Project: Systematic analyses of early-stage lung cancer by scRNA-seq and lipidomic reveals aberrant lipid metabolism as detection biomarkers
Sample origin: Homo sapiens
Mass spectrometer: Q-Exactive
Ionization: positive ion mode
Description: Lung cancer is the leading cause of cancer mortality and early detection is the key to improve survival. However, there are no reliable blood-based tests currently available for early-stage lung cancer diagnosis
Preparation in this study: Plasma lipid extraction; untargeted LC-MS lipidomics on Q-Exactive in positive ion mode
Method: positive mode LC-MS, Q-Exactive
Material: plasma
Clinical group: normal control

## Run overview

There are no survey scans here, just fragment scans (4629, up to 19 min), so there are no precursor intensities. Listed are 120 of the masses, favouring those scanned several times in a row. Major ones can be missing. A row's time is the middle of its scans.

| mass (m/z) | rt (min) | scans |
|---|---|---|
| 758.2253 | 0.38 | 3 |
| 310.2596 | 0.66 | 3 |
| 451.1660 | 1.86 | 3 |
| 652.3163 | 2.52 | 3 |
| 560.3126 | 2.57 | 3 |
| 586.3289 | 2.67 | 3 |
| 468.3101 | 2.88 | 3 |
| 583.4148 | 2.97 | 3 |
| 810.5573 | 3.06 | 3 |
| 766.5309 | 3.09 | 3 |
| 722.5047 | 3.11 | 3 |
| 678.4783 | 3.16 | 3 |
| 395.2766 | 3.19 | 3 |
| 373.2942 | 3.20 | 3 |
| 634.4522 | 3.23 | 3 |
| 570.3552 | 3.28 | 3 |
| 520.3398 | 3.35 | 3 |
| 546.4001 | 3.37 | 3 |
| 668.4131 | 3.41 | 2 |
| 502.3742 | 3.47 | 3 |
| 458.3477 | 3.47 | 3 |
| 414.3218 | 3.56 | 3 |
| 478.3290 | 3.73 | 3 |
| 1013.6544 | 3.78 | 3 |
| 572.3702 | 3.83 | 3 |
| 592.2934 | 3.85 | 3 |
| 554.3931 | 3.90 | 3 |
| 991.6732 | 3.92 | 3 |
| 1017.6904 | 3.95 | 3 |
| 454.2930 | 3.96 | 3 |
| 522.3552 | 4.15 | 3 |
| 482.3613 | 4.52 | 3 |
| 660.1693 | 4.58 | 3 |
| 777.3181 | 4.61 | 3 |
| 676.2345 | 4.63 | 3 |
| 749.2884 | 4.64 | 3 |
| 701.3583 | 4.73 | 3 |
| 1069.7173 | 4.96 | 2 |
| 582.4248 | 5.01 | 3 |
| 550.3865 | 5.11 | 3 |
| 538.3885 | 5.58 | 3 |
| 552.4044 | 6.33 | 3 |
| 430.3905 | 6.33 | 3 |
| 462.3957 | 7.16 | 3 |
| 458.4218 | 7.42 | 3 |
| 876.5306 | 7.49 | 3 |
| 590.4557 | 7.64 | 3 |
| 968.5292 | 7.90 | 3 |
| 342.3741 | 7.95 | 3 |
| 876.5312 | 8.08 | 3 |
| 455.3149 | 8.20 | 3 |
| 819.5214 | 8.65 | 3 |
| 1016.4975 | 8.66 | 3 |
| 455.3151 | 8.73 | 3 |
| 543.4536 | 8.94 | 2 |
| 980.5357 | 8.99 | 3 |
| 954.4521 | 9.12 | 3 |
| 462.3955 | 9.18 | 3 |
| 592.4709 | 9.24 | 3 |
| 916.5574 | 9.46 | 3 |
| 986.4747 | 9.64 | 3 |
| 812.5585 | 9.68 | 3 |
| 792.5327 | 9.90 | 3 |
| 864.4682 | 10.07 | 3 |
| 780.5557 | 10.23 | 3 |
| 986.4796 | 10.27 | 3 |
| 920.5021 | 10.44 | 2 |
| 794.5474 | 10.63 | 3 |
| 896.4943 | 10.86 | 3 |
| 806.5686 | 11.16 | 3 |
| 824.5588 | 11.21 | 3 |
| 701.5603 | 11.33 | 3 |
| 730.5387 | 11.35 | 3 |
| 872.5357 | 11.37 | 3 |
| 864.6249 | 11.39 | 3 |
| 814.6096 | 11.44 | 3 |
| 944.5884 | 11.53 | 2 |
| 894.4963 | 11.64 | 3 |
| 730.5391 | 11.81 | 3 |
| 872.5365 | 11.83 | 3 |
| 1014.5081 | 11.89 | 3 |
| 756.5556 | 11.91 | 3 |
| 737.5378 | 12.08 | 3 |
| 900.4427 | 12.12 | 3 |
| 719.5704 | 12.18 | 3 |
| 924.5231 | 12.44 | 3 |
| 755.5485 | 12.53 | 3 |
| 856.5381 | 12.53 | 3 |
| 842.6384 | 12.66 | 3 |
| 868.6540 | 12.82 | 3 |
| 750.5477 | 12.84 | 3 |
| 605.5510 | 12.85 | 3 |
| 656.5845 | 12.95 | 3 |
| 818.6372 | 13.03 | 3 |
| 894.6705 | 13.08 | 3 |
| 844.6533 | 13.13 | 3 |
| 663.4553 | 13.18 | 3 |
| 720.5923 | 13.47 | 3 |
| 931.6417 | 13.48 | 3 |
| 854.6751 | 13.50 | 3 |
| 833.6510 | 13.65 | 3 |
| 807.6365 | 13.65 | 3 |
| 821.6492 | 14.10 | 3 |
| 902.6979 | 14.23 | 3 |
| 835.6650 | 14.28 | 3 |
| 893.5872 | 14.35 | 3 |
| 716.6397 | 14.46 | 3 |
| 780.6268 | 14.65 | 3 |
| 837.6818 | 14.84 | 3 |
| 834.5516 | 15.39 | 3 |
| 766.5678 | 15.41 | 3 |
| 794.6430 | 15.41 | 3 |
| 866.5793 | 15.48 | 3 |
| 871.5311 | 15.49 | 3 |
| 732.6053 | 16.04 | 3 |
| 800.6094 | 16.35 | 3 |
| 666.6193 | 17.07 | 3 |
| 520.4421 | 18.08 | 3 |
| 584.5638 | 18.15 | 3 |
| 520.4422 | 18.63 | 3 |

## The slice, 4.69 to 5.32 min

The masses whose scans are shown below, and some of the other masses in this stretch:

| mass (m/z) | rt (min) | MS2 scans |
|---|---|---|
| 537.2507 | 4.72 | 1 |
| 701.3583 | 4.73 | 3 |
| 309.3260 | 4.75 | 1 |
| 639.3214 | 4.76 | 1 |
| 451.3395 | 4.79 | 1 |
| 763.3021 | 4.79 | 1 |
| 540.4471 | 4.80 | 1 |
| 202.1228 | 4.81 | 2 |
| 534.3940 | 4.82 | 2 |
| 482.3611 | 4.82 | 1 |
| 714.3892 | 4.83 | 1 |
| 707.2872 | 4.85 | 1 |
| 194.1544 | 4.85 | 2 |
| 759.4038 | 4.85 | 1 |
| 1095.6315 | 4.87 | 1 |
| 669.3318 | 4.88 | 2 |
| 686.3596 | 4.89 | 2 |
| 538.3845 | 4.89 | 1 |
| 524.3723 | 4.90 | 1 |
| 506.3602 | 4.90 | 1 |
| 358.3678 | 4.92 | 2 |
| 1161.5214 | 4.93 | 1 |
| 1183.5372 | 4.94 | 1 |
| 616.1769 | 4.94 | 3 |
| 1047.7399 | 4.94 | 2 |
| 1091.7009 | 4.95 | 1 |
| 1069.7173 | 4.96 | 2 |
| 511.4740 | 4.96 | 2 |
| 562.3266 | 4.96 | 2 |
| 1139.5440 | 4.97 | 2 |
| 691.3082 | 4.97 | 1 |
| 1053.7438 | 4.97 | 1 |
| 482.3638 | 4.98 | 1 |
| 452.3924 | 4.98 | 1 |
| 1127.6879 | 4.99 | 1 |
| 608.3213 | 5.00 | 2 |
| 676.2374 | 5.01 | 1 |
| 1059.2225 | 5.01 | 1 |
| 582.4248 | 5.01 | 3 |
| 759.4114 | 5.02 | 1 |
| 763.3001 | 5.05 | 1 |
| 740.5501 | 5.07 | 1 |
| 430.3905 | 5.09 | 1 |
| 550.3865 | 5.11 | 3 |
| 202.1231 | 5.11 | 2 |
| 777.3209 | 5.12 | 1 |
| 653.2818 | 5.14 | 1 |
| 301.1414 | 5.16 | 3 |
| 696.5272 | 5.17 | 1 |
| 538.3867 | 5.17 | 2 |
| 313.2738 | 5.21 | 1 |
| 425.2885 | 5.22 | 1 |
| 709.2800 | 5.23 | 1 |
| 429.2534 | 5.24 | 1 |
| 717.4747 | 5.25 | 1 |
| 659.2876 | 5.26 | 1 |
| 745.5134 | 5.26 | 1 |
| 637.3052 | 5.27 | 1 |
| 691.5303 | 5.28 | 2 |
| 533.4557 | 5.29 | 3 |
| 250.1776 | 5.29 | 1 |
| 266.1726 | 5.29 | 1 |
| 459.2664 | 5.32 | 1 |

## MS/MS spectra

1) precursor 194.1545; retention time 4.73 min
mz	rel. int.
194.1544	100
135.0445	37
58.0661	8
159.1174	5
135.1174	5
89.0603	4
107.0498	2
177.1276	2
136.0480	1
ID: Likely formula C12H19NO ([M+H]+, ion C12H20NO+).

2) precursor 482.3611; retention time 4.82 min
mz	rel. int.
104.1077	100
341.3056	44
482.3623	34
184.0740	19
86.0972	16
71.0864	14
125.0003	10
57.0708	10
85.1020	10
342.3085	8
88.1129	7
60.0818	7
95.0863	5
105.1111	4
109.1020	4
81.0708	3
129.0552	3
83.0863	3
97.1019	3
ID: [M+H]+ of C24H52NO6P. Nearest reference: LPC O-16:0; the fit is partial. Branching and the place of the chain on the backbone are not determined. Class: ether lysophosphatidylcholine.
Annotated peaks: m/z 57.0708 C4H9+; m/z 60.0818 C3H10N+; m/z 71.0864 C5H11+; m/z 85.1020 C6H13+; m/z 86.0972 C5H12N+; m/z 104.1077 C5H14NO+; m/z 125.0003 C2H6O4P+; m/z 482.3623 C24H53NO6P+ precursor

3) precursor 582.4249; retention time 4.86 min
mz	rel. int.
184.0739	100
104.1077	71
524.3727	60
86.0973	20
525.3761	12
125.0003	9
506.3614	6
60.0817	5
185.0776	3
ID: Small ions: 104.1077 C5H14NO+, 86.0973 C5H12N+, 60.0817 C3H10N+. Often a marker: 104.1077 (choline); isomers are possible. Formula: undetermined. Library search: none.

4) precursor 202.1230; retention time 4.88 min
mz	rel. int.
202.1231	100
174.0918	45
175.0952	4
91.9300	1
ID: Tentatively 6-ethoxy-2,4-dimethylquinoline, CCOc1ccc2nc(C)cc(C)c2c1 (C13H15NO, [M+H]+). Estimated probability 0.66.
Possible structures for C13H15NO [M+H]+ (probability): 6-ethoxy-2,4-dimethylquinoline, CCOc1ccc2nc(C)cc(C)c2c1: 0.66; not listed: 0.34
Annotated peaks: m/z 174.0918 C11H12NO+ (loss of C2H4); m/z 202.1231 C13H16NO+ precursor

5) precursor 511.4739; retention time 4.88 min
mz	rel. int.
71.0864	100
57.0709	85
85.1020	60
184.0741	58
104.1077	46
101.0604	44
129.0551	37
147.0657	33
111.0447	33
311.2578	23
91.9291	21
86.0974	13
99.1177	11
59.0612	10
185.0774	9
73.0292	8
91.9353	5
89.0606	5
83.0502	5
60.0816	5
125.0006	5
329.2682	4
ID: Small ions: 104.1077 C5H14NO+, 99.1177 C7H15+, 89.0606 C4H9O2+, 86.0974 C5H12N+, 85.1020 C6H13+, 73.0292 C3H5O2+, 71.0864 C5H11+, 59.0612 C2H7N2+, 57.0709 C4H9+. Often a marker: 104.1077 (choline); isomers are possible. Formula: undetermined. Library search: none.

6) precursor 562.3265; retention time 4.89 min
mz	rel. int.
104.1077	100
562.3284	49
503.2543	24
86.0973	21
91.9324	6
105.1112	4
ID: A weak lead: LPC 18:0, C26H54NO7P, [M+K]+. Estimated probability 0.56.
Annotated peaks: m/z 86.0973 C5H12N+; m/z 104.1077 C5H14NO+; m/z 503.2543 C23H45KO7P+ (loss of C3H9N); m/z 562.3284 C26H54KNO7P+ precursor

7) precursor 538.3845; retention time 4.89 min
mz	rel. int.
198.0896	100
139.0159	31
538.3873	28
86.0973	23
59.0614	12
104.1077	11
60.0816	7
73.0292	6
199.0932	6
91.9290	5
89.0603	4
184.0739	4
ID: Likely formula C27H56NO7P ([M+H]+, ion C27H57NO7P+). Estimated probability 0.86. Class: Glycerophospholipids.
Possible structures (probability): CCCCCCCCCCCCCCCCOCC(COP(=O)(OC)OCC[N+](C)(C)C)OC(C)=O as [M]+: 0.12; CCCCCCCCCCCCCCCCCC(=O)OCC(O)COP(=O)([O-])OCCC[N+](C)(C)C as [M+H]+: 0.05; CCCCCCCCCCCCCCCCCC(=O)OCC(COP(=O)(O)OCC[N+](C)(C)C)OC as [M+H]+: 0.03; not listed: 0.80
Annotated peaks: m/z 60.0816 C3H10N+; m/z 73.0292 C3H5O2+; m/z 86.0973 C5H12N+; m/z 104.1077 C5H14NO+; m/z 139.0159 C3H8O4P+; m/z 198.0896 C6H17NO4P+; m/z 538.3873 C27H57NO7P+ precursor

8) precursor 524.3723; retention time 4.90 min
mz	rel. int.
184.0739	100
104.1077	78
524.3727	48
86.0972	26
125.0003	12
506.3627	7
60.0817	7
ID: LPC 18:0, C26H54NO7P, [M+H]+; lysophosphatidylcholine by its class-specific fragments. Branching and the place of the chain on the backbone are not determined.
Annotated peaks: m/z 60.0817 C3H10N+; m/z 86.0972 C5H12N+; m/z 104.1077 C5H14NO+; m/z 125.0003 C2H6O4P+; m/z 506.3627 C26H53NO6P+ (loss of H2O); m/z 524.3727 C26H55NO7P+ precursor

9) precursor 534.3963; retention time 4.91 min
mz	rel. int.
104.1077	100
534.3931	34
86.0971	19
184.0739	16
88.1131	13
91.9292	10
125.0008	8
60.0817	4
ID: Probably LPC O-20:2, C28H56NO6P, as [M+H]+. Estimated probability 0.82.
Annotated peaks: m/z 86.0971 C5H12N+; m/z 88.1131 C5H14N+; m/z 104.1077 C5H14NO+; m/z 125.0008 C2H6O4P+; m/z 534.3931 C28H57NO6P+ precursor

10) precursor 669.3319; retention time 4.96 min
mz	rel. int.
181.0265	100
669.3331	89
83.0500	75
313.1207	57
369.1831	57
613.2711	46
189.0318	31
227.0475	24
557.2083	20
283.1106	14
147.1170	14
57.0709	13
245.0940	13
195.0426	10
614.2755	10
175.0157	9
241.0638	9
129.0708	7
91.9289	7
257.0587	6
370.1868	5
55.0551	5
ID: Likely formula C34H54O9P2 ([M+H]+, ion C34H55O9P2+). Estimated probability 0.84.
Possible structures for C34H54O9P2 [M+H]+ (probability): COP(=O)(OCC1(CO)COP(=O)(Oc2ccc(C(C)(C)C)cc2C(C)(C)C)OC1)Oc1ccc(C(C)(C)C)cc1C(C)(C)C (in silico): 0.19; not listed: 0.81
Annotated peaks: m/z 55.0551 C4H7+; m/z 57.0709 C4H9+; m/z 83.0500 C5H7O+; m/z 129.0708 C10H9+; m/z 147.1170 C11H15+; m/z 175.0157 C6H8O4P+; m/z 181.0265 C5H10O5P+; m/z 189.0318 C7H10O4P+; m/z 195.0426 C6H12O5P+; m/z 227.0475 C10H12O4P+; m/z 241.0638 C11H14O4P+; m/z 245.0940 C11H18O4P+; m/z 257.0587 C11H14O5P+; m/z 283.1106 C14H20O4P+; m/z 313.1207 C15H22O5P+; m/z 369.1831 C19H30O5P+; m/z 557.2083 C26H39O9P2+ (loss of C8H16); m/z 613.2711 C30H47O9P2+ (loss of C4H8); m/z 669.3331 C34H55O9P2+ precursor

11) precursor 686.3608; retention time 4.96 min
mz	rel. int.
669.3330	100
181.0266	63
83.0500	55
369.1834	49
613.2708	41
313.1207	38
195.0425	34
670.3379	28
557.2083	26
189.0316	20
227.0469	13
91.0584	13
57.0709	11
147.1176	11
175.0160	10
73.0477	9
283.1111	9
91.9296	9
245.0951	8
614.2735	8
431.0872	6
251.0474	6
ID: Appears at about the same time as scan 10, and the two masses fit one molecule, C34H54O9P2, as [M+H]+ there and [M+NH4]+ here. So this ion is probably C34H58NO9P2+.
Annotated peaks: m/z 57.0709 C4H9+; m/z 83.0500 C5H7O+; m/z 147.1176 C11H15+; m/z 175.0160 C6H8O4P+; m/z 181.0266 C5H10O5P+; m/z 189.0316 C7H10O4P+; m/z 195.0425 C6H12O5P+; m/z 227.0469 C10H12O4P+; m/z 245.0951 C11H18O4P+; m/z 313.1207 C15H22O5P+; m/z 369.1834 C19H30O5P+; m/z 557.2083 C26H39O9P2+ (loss of C8H19N); m/z 613.2708 C30H47O9P2+ (loss of C4H11N); m/z 669.3330 C34H55O9P2+ (loss of NH3)

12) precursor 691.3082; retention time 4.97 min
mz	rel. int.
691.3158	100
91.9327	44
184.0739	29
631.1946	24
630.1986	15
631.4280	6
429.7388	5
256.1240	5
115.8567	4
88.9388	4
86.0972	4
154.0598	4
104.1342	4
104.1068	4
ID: Small ions: 104.1068 C5H14NO+, 86.0972 C5H12N+. Formula: undetermined. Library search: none.

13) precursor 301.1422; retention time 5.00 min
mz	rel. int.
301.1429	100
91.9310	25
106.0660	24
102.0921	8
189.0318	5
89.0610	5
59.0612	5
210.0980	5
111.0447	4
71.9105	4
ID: Small ions: 106.0660 C7H8N+, 89.0610 C4H9O2+, 59.0612 C2H7N2+. Often a marker: 89.0610 (polyethylene glycol unit); isomers are possible. Formula: undetermined. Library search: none.

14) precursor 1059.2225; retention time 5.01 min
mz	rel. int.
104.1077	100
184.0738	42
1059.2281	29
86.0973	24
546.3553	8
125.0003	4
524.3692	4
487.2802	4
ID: Small ions: 104.1077 C5H14NO+, 86.0973 C5H12N+. Often a marker: 104.1077 (choline); isomers are possible. Formula: undetermined. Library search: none.

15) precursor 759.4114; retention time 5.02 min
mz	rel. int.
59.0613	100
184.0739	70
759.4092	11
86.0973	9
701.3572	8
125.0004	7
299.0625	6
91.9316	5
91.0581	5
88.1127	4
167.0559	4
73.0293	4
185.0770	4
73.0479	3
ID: Small ions: 86.0973 C5H12N+, 59.0613 C2H7N2+. Formula: undetermined. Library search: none.

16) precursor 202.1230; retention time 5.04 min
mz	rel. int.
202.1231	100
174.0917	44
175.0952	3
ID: Tentatively 6-ethoxy-2,4-dimethylquinoline, CCOc1ccc2nc(C)cc(C)c2c1 (C13H15NO, [M+H]+). Estimated probability 0.67. Class: Quinolines and derivatives.
Possible structures for C13H15NO [M+H]+ (probability): 6-ethoxy-2,4-dimethylquinoline, CCOc1ccc2nc(C)cc(C)c2c1: 0.67; not listed: 0.33
Annotated peaks: m/z 174.0917 C11H12NO+ (loss of C2H4); m/z 202.1231 C13H16NO+ precursor

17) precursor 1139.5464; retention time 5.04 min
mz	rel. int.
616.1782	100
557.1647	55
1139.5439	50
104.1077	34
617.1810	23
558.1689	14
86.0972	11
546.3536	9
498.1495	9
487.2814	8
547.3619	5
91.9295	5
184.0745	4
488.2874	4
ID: Small ions: 104.1077 C5H14NO+, 86.0972 C5H12N+. Often a marker: 104.1077 (choline); isomers are possible. Formula: undetermined. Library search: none.

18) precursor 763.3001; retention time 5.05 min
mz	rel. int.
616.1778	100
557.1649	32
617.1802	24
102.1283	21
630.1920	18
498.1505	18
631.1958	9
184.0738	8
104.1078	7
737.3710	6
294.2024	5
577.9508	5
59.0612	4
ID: Small ions: 104.1078 C5H14NO+, 102.1283 C6H16N+. Formula: undetermined. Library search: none.

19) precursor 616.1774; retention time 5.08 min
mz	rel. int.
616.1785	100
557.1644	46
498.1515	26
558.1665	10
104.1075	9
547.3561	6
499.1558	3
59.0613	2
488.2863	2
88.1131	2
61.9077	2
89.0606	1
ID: Small ions: 104.1075 C5H14NO+, 59.0613 C2H7N2+. Often a marker: 104.1075 (choline); isomers are possible. Formula: undetermined. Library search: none.

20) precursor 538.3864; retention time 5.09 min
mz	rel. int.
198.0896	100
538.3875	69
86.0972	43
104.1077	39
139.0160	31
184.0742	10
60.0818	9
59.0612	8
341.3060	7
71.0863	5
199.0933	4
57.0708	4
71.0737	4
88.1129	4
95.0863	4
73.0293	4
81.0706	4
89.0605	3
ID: Likely formula C27H56NO7P ([M+H]+, ion C27H57NO7P+). Estimated probability 0.86. Class: Glycerophospholipids.
Possible structures (probability): CCCCCCCCCCCCCCCCOCC(COP(=O)(OC)OCC[N+](C)(C)C)OC(C)=O as [M]+: 0.12; CCCCCCCCCCCCCCCCCC(=O)OCC(O)COP(=O)([O-])OCCC[N+](C)(C)C as [M+H]+: 0.05; CCCCCCCCCCCCCCCCCC(=O)OCC(COP(=O)(O)OCC[N+](C)(C)C)OC as [M+H]+: 0.03; not listed: 0.80
Annotated peaks: m/z 57.0708 C4H9+; m/z 60.0818 C3H10N+; m/z 71.0863 C5H11+; m/z 86.0972 C5H12N+; m/z 104.1077 C5H14NO+; m/z 139.0160 C3H8O4P+; m/z 198.0896 C6H17NO4P+; m/z 341.3060 C21H41O3+ (loss of C6H16NO4P); m/z 538.3875 C27H57NO7P+ precursor

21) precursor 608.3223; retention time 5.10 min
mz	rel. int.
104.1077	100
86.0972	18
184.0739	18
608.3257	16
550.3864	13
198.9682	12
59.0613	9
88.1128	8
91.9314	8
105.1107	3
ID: Small ions: 104.1077 C5H14NO+, 88.1128 C5H14N+, 86.0972 C5H12N+, 59.0613 C2H7N2+. Often a marker: 104.1077 (choline); isomers are possible. Formula: undetermined. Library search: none.

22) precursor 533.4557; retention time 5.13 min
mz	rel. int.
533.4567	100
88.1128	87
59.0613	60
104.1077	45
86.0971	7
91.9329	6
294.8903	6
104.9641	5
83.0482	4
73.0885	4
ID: The ion is C32H62NaO4+. Another ion of the same compound would help confirm this. Some main peaks are unassigned, so the spectrum may be mixed.

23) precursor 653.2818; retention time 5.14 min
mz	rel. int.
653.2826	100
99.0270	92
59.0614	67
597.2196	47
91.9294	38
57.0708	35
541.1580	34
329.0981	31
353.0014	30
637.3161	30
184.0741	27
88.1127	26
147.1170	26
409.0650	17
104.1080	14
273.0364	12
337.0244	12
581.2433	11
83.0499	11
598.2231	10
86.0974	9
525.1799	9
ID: Level 4: C36H40F3N2O6+.
Annotated peaks: m/z 57.0708 C4H9+; m/z 59.0614 C2H7N2+; m/z 83.0499 C5H7O+; m/z 86.0974 C5H12N+; m/z 88.1127 C5H14N+; m/z 99.0270 C2H5F2O2+; m/z 104.1080 C5H14NO+; m/z 147.1170 C11H15+; m/z 541.1580 C28H24F3N2O6+ (loss of C8H16); m/z 581.2433 C36H32F3N2O2+; m/z 597.2196 C32H32F3N2O6+ (loss of C4H8); m/z 653.2826 C36H40F3N2O6+ precursor

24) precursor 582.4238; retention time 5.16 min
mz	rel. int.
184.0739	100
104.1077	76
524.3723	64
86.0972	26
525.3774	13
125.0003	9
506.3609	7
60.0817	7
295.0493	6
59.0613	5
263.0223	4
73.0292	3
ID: Small ions: 104.1077 C5H14NO+, 86.0972 C5H12N+, 60.0817 C3H10N+, 59.0613 C2H7N2+. Often a marker: 104.1077 (choline); isomers are possible. Formula: undetermined. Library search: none.

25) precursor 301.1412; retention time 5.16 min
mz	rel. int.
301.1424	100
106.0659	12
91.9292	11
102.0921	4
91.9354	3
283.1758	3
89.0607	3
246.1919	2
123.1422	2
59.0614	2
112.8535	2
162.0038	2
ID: Small ions: 106.0659 C7H8N+, 89.0607 C4H9O2+, 59.0614 C2H7N2+. Often a marker: 89.0607 (polyethylene glycol unit); isomers are possible. Formula: undetermined. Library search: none.

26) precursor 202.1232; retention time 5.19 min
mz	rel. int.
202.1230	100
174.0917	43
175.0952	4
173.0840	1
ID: Tentatively 6-ethoxy-2,4-dimethylquinoline, CCOc1ccc2nc(C)cc(C)c2c1 (C13H15NO, [M+H]+). Estimated probability 0.66.
Possible structures for C13H15NO [M+H]+ (probability): 6-ethoxy-2,4-dimethylquinoline, CCOc1ccc2nc(C)cc(C)c2c1: 0.66; not listed: 0.34
Annotated peaks: m/z 174.0917 C11H12NO+ (loss of C2H4); m/z 202.1230 C13H16NO+ precursor

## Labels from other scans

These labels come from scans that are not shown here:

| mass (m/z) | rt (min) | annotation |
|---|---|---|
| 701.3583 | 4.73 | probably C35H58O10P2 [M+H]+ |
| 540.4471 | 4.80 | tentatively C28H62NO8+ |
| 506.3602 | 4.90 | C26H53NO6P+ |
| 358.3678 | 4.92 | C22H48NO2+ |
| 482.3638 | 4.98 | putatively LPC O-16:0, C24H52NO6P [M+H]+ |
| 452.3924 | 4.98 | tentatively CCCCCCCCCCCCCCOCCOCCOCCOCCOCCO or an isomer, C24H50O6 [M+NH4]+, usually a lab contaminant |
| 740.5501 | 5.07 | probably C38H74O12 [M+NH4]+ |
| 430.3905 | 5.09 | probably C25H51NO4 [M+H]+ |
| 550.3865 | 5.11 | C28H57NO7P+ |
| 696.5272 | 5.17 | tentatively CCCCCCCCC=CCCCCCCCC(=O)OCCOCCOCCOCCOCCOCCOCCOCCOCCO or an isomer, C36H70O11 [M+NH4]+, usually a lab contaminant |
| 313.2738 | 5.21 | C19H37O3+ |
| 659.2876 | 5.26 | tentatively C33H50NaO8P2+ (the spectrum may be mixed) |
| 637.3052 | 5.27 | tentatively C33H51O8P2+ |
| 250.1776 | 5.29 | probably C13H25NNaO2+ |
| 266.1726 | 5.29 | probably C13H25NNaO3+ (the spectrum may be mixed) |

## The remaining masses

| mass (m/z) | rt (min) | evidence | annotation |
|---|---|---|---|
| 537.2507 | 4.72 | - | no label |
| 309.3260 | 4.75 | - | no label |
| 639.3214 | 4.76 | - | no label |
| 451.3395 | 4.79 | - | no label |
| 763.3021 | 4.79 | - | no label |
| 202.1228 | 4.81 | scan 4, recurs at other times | tentatively 6-ethoxy-2,4-dimethylquinoline, C13H15NO [M+H]+ (perhaps background, or a peak's tail) |
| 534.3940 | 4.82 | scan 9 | likely LPC O-20:2, C28H56NO6P [M+H]+ |
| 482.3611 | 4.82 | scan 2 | tentatively LPC O-16:0 or an isomer, C24H52NO6P [M+H]+ |
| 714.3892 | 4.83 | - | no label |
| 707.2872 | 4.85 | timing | probably [M+K]+ of the molecule that gives 669.3318 (C34H54O9P2) |
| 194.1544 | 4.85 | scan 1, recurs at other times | probably C12H19NO [M+H]+ (perhaps background, or a peak's tail) |
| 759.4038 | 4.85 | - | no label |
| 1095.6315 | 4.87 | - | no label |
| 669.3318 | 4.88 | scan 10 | probably C34H54O9P2 [M+H]+ |
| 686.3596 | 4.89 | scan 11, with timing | probably [M+NH4]+ of the molecule that gives 669.3318 (C34H54O9P2) |
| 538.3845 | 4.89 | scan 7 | probably C27H56NO7P [M+H]+ |
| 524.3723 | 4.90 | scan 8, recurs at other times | LPC 18:0, C26H54NO7P [M+H]+ (perhaps background, or a peak's tail) |
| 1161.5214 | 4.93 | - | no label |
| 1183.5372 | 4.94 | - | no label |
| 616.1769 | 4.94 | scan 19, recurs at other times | no label (perhaps background, or a peak's tail) |
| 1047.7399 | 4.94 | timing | probably [2M+H]+ of the molecule that gives 562.3266 (tentatively LPC 18:0) |
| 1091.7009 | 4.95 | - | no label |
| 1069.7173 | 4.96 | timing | probably [2M+Na]+ of the molecule that gives 562.3266 (tentatively LPC 18:0) |
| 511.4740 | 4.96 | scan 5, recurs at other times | no label (perhaps background, or a peak's tail) |
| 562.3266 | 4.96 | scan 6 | tentatively LPC 18:0, C26H54NO7P [M+K]+ |
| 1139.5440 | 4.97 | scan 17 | no label |
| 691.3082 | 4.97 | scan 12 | no label |
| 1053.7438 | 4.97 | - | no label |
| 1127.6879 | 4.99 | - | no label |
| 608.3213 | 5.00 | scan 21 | no label |
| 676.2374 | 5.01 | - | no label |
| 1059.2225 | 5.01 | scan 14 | no label |
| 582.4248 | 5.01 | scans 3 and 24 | no label |
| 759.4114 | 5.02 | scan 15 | no label |
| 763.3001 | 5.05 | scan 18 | no label |
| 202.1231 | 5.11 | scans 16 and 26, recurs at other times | tentatively 6-ethoxy-2,4-dimethylquinoline, C13H15NO [M+H]+ (perhaps background, or a peak's tail) |
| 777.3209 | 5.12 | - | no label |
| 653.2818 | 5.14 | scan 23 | C36H40F3N2O6+ |
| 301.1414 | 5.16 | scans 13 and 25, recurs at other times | no label (perhaps background, or a peak's tail) |
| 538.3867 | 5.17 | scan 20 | probably C27H56NO7P [M+H]+ |
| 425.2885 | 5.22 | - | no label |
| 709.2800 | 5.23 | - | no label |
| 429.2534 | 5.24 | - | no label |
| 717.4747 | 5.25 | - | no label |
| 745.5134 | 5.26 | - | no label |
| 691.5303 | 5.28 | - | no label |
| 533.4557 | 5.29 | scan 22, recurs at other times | probably C32H62NaO4+ (the spectrum may be mixed) (perhaps background, or a peak's tail) |
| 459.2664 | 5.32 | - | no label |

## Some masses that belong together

- At 4.88 min, 3 masses probably come from one molecule, C34H54O9P2: 669.3318 [M+H]+, 686.3596 [M+NH4]+ and 707.2872 [M+K]+.
- At 4.96 min, 3 masses probably come from one molecule, tentatively LPC 18:0 (C26H54NO7P): 562.3266 [M+K]+, 1047.7399 [2M+H]+ and 1069.7173 [2M+Na]+.